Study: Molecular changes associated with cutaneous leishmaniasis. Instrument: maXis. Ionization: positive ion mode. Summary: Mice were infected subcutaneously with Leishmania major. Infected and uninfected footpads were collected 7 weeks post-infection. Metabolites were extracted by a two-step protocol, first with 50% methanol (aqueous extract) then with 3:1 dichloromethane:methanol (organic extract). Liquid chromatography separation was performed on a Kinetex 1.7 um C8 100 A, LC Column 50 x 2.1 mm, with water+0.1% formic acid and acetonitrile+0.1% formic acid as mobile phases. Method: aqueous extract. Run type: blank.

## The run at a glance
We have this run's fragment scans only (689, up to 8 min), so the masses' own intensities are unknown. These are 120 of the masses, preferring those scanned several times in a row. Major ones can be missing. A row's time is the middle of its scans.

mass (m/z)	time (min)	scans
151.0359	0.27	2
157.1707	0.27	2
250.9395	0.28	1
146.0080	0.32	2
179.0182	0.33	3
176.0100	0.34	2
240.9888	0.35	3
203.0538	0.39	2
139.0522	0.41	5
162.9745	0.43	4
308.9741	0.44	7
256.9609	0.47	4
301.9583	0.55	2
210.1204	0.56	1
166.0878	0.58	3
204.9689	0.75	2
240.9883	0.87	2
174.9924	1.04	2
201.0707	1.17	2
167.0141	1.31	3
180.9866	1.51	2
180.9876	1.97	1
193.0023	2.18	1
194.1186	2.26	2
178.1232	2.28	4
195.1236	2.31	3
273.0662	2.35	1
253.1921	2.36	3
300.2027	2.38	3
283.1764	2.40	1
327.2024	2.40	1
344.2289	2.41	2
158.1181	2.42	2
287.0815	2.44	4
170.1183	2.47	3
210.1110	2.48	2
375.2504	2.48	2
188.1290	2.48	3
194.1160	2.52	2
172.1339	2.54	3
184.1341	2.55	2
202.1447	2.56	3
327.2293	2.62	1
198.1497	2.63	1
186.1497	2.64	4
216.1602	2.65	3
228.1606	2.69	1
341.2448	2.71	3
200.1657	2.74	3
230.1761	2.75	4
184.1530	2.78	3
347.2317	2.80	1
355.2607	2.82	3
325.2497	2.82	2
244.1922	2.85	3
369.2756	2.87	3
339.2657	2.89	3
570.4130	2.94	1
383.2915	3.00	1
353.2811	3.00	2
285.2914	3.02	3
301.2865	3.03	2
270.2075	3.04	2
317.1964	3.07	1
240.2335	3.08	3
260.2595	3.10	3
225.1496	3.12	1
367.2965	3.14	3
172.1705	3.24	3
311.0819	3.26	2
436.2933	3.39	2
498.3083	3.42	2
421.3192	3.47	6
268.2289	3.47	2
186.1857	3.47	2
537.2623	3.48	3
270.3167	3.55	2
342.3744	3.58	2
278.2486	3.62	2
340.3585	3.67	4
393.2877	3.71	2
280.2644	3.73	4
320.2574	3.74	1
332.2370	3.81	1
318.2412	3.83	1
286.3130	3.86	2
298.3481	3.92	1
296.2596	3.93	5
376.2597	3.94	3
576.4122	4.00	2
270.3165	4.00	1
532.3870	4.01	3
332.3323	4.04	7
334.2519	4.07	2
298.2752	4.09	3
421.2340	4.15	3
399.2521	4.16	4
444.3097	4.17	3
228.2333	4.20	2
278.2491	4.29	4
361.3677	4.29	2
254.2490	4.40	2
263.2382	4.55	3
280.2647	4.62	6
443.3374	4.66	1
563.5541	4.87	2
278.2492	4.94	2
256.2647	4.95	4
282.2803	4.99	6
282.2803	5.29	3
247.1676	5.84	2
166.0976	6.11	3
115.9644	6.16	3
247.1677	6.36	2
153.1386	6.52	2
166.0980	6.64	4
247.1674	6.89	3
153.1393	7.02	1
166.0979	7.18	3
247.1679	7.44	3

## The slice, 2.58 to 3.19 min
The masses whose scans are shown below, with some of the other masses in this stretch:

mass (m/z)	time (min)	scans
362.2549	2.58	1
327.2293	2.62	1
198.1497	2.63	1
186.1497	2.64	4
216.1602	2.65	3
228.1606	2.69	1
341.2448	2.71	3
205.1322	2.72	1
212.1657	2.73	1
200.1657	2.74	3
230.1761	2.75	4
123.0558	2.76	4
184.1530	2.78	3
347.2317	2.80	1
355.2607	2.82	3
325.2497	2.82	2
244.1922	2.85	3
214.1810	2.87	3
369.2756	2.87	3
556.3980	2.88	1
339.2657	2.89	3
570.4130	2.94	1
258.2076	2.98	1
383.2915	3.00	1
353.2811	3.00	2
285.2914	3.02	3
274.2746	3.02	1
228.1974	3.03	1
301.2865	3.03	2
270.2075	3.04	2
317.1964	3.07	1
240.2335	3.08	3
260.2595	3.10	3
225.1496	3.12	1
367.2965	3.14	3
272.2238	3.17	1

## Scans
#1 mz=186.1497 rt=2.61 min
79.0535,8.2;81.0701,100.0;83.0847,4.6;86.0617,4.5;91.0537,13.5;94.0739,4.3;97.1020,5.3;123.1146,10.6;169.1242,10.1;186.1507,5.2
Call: Peaks explained: 169.1242 C10H17O2+, 97.1020 C7H13+, 91.0537 C7H7+, 83.0847 C6H11+, 81.0701 C6H9+, 79.0535 C6H7+. The ion is C10H20NO2+.

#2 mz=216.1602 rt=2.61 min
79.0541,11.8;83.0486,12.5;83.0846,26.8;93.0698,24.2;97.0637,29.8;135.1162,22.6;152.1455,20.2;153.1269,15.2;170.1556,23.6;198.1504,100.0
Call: Assigned ions: 198.1504 C11H20NO2+, 97.0637 C6H9O+, 93.0698 C7H9+, 83.0846 C6H11+. C11H22NO3+; most likely C11H21NO3 as [M+H]+. No structure assigned.
Ranked candidates for C11H21NO3 [M+H]+:
- 11-amino-11-oxoundecanoic acid, NC(=O)CCCCCCCCCC(=O)O (in silico), p=0.13
- not listed, p=0.87

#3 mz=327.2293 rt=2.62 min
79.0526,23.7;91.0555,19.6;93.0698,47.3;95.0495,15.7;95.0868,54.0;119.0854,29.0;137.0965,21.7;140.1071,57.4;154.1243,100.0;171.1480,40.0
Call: Fragments: 154.1243 C9H16NO+, 140.1071 C8H14NO+, 95.0868 C7H11+, 93.0698 C7H9+. Ion formula probably C17H31N2O4+.

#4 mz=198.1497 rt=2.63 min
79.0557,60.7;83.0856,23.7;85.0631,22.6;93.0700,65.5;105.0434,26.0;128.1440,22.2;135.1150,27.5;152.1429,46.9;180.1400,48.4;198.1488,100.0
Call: Appears at about the same time as scan 2, and together they fit one molecule, C11H21NO3, as [M+H]+ there and [M+H-H2O]+ here. So this ion is probably C11H20NO2+.

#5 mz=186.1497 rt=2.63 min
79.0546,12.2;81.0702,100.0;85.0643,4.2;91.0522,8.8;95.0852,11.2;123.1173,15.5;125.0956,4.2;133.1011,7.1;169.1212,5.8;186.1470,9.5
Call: Peaks explained: 123.1173 C9H15+, 81.0702 C6H9+, 79.0546 C6H7+. The ion is C10H20NO2+.
Ranked candidates for C10H19NO2 [M+H]+:
- Atagabalin, CC1CC(CN)(CC(=O)O)CC1C, p=0.26
- not listed, p=0.74

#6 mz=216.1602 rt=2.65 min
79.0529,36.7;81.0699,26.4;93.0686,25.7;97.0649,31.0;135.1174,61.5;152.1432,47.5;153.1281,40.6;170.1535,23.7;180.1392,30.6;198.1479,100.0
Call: Fragments: 198.1479 C11H20NO2+, 153.1281 C10H17O+, 152.1432 C10H18N+, 135.1174 C10H15+, 97.0649 C6H9O+, 79.0529 C6H7+. C11H22NO3+; most likely C11H21NO3 as [M+H]+. No structure assigned.
Ranked candidates for C11H21NO3 [M+H]+:
- 11-amino-11-oxoundecanoic acid, NC(=O)CCCCCCCCCC(=O)O (in silico), p=0.19
- 11-amino-2-oxoundecanoic acid, NCCCCCCCCCC(=O)C(=O)O, p=0.03
- not listed, p=0.78

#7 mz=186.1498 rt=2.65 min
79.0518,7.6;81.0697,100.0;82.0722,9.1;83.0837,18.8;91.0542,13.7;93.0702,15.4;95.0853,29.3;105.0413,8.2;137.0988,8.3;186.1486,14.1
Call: Fragment formulas: 95.0853 C7H11+, 81.0697 C6H9+. The ion is C10H20NO2+.
Ranked candidates for C10H19NO2 [M+H]+:
- Atagabalin, CC1CC(CN)(CC(=O)O)CC1C, p=0.26
- not listed, p=0.74

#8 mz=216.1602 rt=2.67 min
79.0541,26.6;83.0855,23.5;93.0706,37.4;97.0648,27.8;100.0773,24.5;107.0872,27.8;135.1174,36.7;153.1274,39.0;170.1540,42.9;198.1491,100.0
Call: Fragment formulas: 198.1491 C11H20NO2+, 170.1540 C10H20NO+, 153.1274 C10H17O+, 135.1174 C10H15+, 97.0648 C6H9O+, 93.0706 C7H9+. C11H22NO3+; most likely C11H21NO3 as [M+H]+. No structure assigned.
Ranked candidates for C11H21NO3 [M+H]+:
- 11-amino-11-oxoundecanoic acid, NC(=O)CCCCCCCCCC(=O)O (in silico), p=0.19
- 11-amino-2-oxoundecanoic acid, NCCCCCCCCCC(=O)C(=O)O, p=0.03
- not listed, p=0.78

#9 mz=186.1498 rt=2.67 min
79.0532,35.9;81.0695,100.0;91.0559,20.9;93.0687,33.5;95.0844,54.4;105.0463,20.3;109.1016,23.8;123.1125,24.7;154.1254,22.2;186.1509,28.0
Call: Fragments: 109.1016 C8H13+, 95.0844 C7H11+, 93.0687 C7H9+, 91.0559 C7H7+, 81.0695 C6H9+, 79.0532 C6H7+. C10H20NO2+; most likely C10H19NO2 as [M+H]+. No structure assigned.
Ranked candidates:
- Atagabalin, CC1CC(CN)(CC(=O)O)CC1C as [M+H]+, p=0.32
- 2-[1-(2-aminoethyl)cyclohexyl]acetic acid, NCCC1(CC(=O)O)CCCCC1 as [M+H]+, p=0.08
- UNII-X12NB2ST6R, CCC=CCCC1CCC(=O)O1 as [M+NH4]+, p=0.03
- not listed, p=0.57

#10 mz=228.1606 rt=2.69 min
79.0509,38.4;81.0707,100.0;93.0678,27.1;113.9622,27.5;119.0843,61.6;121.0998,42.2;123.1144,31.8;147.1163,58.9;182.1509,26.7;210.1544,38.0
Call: Assigned product ions: 119.0843 C9H11+, 81.0707 C6H9+. Ion formula probably C12H22NO3+.

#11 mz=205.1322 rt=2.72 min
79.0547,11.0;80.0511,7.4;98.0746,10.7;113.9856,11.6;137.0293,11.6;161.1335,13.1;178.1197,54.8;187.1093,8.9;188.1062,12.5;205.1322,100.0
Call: Mass differences fit NH3 to 188.1062. The ion is C12H17N2O+. This scan alone may not settle the call.

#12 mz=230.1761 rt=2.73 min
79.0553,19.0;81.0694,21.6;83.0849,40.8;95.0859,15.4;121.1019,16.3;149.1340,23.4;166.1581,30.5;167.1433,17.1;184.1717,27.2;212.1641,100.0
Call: Assigned product ions: 212.1641 C12H22NO2+, 184.1717 C11H22NO+, 166.1581 C11H20N+, 83.0849 C6H11+. C12H24NO3+; most likely C12H23NO3 as [M+H]+. No structure assigned.
Ranked candidates for C12H23NO3 [M+H]+:
- 12-amino-12-oxododecanoic acid, NC(=O)CCCCCCCCCCC(=O)O (in silico), p=0.21
- not listed, p=0.79

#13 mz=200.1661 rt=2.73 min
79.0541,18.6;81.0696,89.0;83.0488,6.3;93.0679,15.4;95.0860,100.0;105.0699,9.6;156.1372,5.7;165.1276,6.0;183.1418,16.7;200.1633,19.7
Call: Fragments: 95.0860 C7H11+, 81.0696 C6H9+. Ion formula probably C11H22NO2+.

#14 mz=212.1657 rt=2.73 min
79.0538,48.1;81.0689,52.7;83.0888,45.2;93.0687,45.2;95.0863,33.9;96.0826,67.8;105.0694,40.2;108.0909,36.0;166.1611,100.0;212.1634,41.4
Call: Elutes with scan 12, and the two masses fit one molecule, C12H23NO3, as [M+H]+ there and [M+H-H2O]+ here. The ion is then C12H22NO2+.

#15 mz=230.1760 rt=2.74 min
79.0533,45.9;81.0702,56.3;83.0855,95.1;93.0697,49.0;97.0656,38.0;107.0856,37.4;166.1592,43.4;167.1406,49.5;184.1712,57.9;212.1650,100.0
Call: Mass differences fit H2O to 212.1650, CH2O2 to 184.1712, CH2O2 + H2O to 166.1592. C12H24NO3+; most likely C12H23NO3 as [M+H]+. No structure assigned. This scan alone may not settle the call.
Ranked candidates for C12H23NO3 [M+H]+:
- 12-amino-12-oxododecanoic acid, NC(=O)CCCCCCCCCCC(=O)O (in silico), p=0.19
- not listed, p=0.81

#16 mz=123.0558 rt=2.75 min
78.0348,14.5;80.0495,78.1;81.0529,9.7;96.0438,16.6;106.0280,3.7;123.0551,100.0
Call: Fragments: 96.0438 C5H6NO+, 80.0495 C5H6N+. [M+H]+ of C6H6N2O: Nicotinamide, NC(=O)c1cccnc1. Class: Pyridines and derivatives.
Ranked candidates for C6H6N2O [M+H]+:
- Nicotinamide, NC(=O)c1cccnc1, p=0.90
- not listed, p=0.10

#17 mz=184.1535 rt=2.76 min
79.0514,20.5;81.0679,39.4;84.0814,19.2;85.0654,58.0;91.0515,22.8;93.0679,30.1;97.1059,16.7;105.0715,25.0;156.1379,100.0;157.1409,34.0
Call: No confident formula. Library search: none.

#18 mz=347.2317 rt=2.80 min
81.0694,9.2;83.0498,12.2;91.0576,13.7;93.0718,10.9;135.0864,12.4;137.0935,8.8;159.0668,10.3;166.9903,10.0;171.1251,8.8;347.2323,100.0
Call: Ion formula probably C18H32N2NaO3+. This ion alone may not settle the call.

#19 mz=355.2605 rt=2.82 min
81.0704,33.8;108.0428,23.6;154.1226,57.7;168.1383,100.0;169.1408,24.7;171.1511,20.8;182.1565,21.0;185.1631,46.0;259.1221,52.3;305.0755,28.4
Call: The ion is C19H35N2O4+. This scan alone may not settle the call.

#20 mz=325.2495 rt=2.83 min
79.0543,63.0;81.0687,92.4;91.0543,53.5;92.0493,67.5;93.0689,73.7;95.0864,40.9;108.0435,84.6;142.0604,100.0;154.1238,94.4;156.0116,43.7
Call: Ion formula probably C18H33N2O3+. This scan alone may not settle the call.

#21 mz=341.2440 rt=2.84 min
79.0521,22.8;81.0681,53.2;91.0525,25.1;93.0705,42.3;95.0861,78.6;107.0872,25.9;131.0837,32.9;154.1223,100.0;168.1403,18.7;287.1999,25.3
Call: C18H33N2O4+; most likely C18H32N2O4 as [M+H]+. No structure assigned. This scan alone may not settle the call.

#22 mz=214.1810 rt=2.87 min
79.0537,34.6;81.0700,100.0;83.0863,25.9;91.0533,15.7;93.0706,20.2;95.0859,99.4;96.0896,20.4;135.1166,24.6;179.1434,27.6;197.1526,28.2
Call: Mass differences fit H2O + NH3 to 179.1434. Assigned ions: 197.1526 C12H21O2+, 95.0859 C7H11+, 81.0700 C6H9+, 79.0537 C6H7+. C12H24NO2+; most likely C12H20O2 as [M+NH4]+. No structure assigned.

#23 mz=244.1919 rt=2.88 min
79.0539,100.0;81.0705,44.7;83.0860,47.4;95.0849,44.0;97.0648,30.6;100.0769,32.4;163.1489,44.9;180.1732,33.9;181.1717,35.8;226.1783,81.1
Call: Fragments: 226.1783 C13H24NO2+, 163.1489 C12H19+, 95.0849 C7H11+, 83.0860 C6H11+, 81.0705 C6H9+, 79.0539 C6H7+. C13H26NO3+; most likely C13H25NO3 as [M+H]+. No structure assigned.
Ranked candidates for C13H25NO3 [M+H]+:
- 13-amino-13-oxotridecanoic acid, NC(=O)CCCCCCCCCCCC(=O)O (in silico), p=0.21
- 10-oxo-10-(propylamino)decanoic acid, CCCNC(=O)CCCCCCCCC(=O)O, p=0.03
- not listed, p=0.76

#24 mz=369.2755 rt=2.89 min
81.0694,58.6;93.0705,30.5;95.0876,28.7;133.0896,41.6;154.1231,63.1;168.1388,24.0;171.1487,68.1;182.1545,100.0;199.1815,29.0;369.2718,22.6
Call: Assigned product ions: 182.1545 C11H20NO+, 171.1487 C9H19N2O+. Ion formula probably C20H37N2O4+.

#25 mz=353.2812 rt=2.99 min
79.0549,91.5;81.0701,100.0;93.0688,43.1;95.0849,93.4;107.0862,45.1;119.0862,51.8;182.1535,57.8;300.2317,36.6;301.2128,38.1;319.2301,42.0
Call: Fragments with one fitting formula: 79.0549 C6H7+. Candidate ion formulas, none certain: C20H37N2O3+ 0.88. The first would be C20H36N2O3 as [M+H]+. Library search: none.

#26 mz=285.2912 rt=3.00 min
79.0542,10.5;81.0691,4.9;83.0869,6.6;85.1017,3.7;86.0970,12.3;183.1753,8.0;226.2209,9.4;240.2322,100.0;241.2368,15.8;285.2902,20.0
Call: Mass differences fit C2H7N to 240.2322. Fragments: 240.2322 C15H30NO+, 86.0970 C5H12N+, 79.0542 C6H7+. Ion formula probably C17H37N2O+.
Ranked candidates for C17H36N2O [M+H]+:
- N-[3-(Dimethylamino)propyl]dodecanamide, CCCCCCCCCCCC(=O)NCCCN(C)C, p=0.21
- N-[2-(dimethylamino)ethyl]tridecanamide, CCCCCCCCCCCCC(=O)NCCN(C)C, p=0.07
- N-[3-(ethylamino)propyl]dodecanamide, CCCCCCCCCCCC(=O)NCCCNCC, p=0.04
- not listed, p=0.68

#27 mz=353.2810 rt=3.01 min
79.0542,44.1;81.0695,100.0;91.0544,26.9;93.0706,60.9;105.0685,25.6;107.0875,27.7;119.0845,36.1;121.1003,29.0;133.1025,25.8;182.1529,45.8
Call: Fragment formulas: 182.1529 C11H20NO+, 93.0706 C7H9+, 81.0695 C6H9+. Best formula C20H36N2O3 as [M+H]+; not identified further.

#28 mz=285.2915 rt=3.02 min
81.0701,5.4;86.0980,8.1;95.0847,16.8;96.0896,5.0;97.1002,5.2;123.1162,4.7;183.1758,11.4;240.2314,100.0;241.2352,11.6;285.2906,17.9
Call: Fragments: 240.2314 C15H30NO+, 183.1758 C12H23O+, 95.0847 C7H11+, 86.0980 C5H12N+. [M+H]+ of C17H36N2O; a weak lead is N-[3-(Dimethylamino)propyl]dodecanamide, CCCCCCCCCCCC(=O)NCCCN(C)C or something close to it.
Ranked candidates for C17H36N2O [M+H]+:
- N-[3-(Dimethylamino)propyl]dodecanamide, CCCCCCCCCCCC(=O)NCCCN(C)C, p=0.41
- N-[2-(dimethylamino)ethyl]tridecanamide, CCCCCCCCCCCCC(=O)NCCN(C)C, p=0.03
- not listed, p=0.56

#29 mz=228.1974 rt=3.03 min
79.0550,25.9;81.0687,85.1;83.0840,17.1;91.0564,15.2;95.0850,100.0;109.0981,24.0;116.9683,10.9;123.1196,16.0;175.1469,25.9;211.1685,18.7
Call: Peaks explained: 95.0850 C7H11+, 81.0687 C6H9+, 79.0550 C6H7+. The ion is C13H26NO2+.

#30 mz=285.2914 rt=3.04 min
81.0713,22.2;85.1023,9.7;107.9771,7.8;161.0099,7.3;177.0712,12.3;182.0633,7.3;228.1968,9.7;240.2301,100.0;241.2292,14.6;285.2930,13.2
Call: Assigned product ions: 241.2292 C14H29N2O+, 240.2301 C15H30NO+, 85.1023 C6H13+, 81.0713 C6H9+. C17H37N2O+; most likely C17H36N2O as [M+H]+. No structure assigned.
Ranked candidates for C17H36N2O [M+H]+:
- N-[3-(Dimethylamino)propyl]dodecanamide, CCCCCCCCCCCC(=O)NCCCN(C)C, p=0.15
- N-[2-(dimethylamino)ethyl]tridecanamide, CCCCCCCCCCCCC(=O)NCCN(C)C, p=0.09
- not listed, p=0.76

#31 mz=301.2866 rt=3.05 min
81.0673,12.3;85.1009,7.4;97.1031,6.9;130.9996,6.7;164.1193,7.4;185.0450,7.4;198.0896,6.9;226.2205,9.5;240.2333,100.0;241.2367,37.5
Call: Peaks explained: 240.2333 C15H30NO+, 97.1031 C7H13+, 85.1009 C6H13+. C17H37N2O2+; most likely C17H36N2O2 as [M+H]+. No structure assigned. Class: Fatty Acyls.
Ranked candidates:
- lauramidopropyl dimethylamine oxide, CCCCCCCCCCCC(=O)NCCC[N+](C)(C)[O-] as [M+H]+, p=0.38
- 3-(dodecanoylamino)propyl-hydroxy-dimethylazanium, CCCCCCCCCCCC(=O)NCCC[N+](C)(C)O as [M]+, p=0.10
- N-[3-(1-hydroxyethylamino)propyl]dodecanamide, CCCCCCCCCCCC(=O)NCCCNC(C)O as [M+H]+, p=0.05
- N-[3-(2-hydroxyethylamino)propyl]dodecanamide, CCCCCCCCCCCC(=O)NCCCNCCO as [M+H]+, p=0.04
- not listed, p=0.43

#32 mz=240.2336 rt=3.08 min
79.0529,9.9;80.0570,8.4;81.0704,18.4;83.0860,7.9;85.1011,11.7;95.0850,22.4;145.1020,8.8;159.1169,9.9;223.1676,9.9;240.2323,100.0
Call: Ion formula probably C15H30NO+. This scan alone may not settle the call.

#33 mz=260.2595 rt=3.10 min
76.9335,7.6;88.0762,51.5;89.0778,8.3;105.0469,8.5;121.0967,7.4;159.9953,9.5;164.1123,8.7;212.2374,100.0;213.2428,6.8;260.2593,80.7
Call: Fragments: 212.2374 C14H30N+, 88.0762 C4H10NO+. Ion formula probably C15H34NO2+.

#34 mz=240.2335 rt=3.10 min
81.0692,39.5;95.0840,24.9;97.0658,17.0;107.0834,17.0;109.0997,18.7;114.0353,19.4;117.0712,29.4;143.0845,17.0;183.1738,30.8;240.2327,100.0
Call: Ion formula probably C15H30NO+. This scan alone may not settle the call.

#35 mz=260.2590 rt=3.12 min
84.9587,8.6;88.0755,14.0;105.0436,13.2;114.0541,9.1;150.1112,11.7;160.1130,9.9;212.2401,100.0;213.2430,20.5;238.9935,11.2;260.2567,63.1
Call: The ion is C15H34NO2+. This scan alone may not settle the call.

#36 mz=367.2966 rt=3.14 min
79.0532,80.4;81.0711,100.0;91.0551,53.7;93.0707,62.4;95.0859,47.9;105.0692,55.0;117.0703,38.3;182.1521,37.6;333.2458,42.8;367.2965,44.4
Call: Candidate ion formulas, none certain: C21H39N2O3+ 0.89. The first would be C21H38N2O3 as [M+H]+. Assuming C21H39N2O3+: assigned ions: 105.0692 C8H9+, 93.0707 C7H9+, 81.0711 C6H9+, 79.0532 C6H7+. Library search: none.

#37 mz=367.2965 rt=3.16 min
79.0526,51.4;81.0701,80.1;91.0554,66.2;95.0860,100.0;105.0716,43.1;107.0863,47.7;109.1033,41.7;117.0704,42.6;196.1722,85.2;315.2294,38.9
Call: Fragments with one fitting formula: 107.0863 C8H11+. Candidate ion formulas, none certain: C21H39N2O3+ 0.44. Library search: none.

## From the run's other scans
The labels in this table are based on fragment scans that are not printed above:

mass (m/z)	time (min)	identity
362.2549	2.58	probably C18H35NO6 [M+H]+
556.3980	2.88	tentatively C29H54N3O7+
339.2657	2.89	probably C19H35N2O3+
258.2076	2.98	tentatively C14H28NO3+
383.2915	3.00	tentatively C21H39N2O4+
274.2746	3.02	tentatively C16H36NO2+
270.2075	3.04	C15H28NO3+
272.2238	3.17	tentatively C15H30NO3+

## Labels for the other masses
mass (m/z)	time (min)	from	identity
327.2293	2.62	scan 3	tentatively C17H31N2O4+
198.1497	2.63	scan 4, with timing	probably [M+H-H2O]+ of the molecule that gives 216.1602 (C11H21NO3)
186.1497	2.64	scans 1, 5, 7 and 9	probably C10H19NO2 [M+H]+
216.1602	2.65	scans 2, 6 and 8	probably C11H21NO3 [M+H]+
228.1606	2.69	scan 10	tentatively C12H22NO3+
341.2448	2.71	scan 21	probably C18H32N2O4 [M+H]+
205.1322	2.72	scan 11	probably C12H17N2O+
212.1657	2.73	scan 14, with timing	probably [M+H-H2O]+ of the molecule that gives 230.1761 (C12H23NO3)
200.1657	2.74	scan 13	tentatively C11H22NO2+
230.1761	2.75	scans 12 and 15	probably C12H23NO3 [M+H]+
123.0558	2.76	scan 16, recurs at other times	Nicotinamide, C6H6N2O [M+H]+ (perhaps background, or a peak's tail)
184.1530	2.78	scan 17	unknown
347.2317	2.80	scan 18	tentatively C18H32N2NaO3+
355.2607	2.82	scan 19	probably C19H35N2O4+
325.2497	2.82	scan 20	tentatively C18H33N2O3+
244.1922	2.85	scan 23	probably C13H25NO3 [M+H]+
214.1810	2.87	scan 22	probably C12H20O2 [M+NH4]+
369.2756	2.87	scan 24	tentatively C20H37N2O4+
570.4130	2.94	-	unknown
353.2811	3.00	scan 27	probably C20H36N2O3 [M+H]+
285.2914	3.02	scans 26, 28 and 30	tentatively N-[3-(Dimethylamino)propyl]dodecanamide or an isomer, C17H36N2O [M+H]+, usually a lab contaminant
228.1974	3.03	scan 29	C13H26NO2+
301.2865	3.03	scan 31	probably C17H36N2O2 [M+H]+
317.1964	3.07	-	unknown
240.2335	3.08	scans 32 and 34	tentatively C15H30NO+
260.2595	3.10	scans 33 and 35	tentatively C15H34NO2+
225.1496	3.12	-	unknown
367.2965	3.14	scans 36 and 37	unknown

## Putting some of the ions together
- At 2.65 min, 2 masses probably come from one molecule, C11H21NO3: 216.1602 [M+H]+ and 198.1497 [M+H-H2O]+.
- At 2.75 min, 2 masses probably come from one molecule, C12H23NO3: 230.1761 [M+H]+ and 212.1657 [M+H-H2O]+.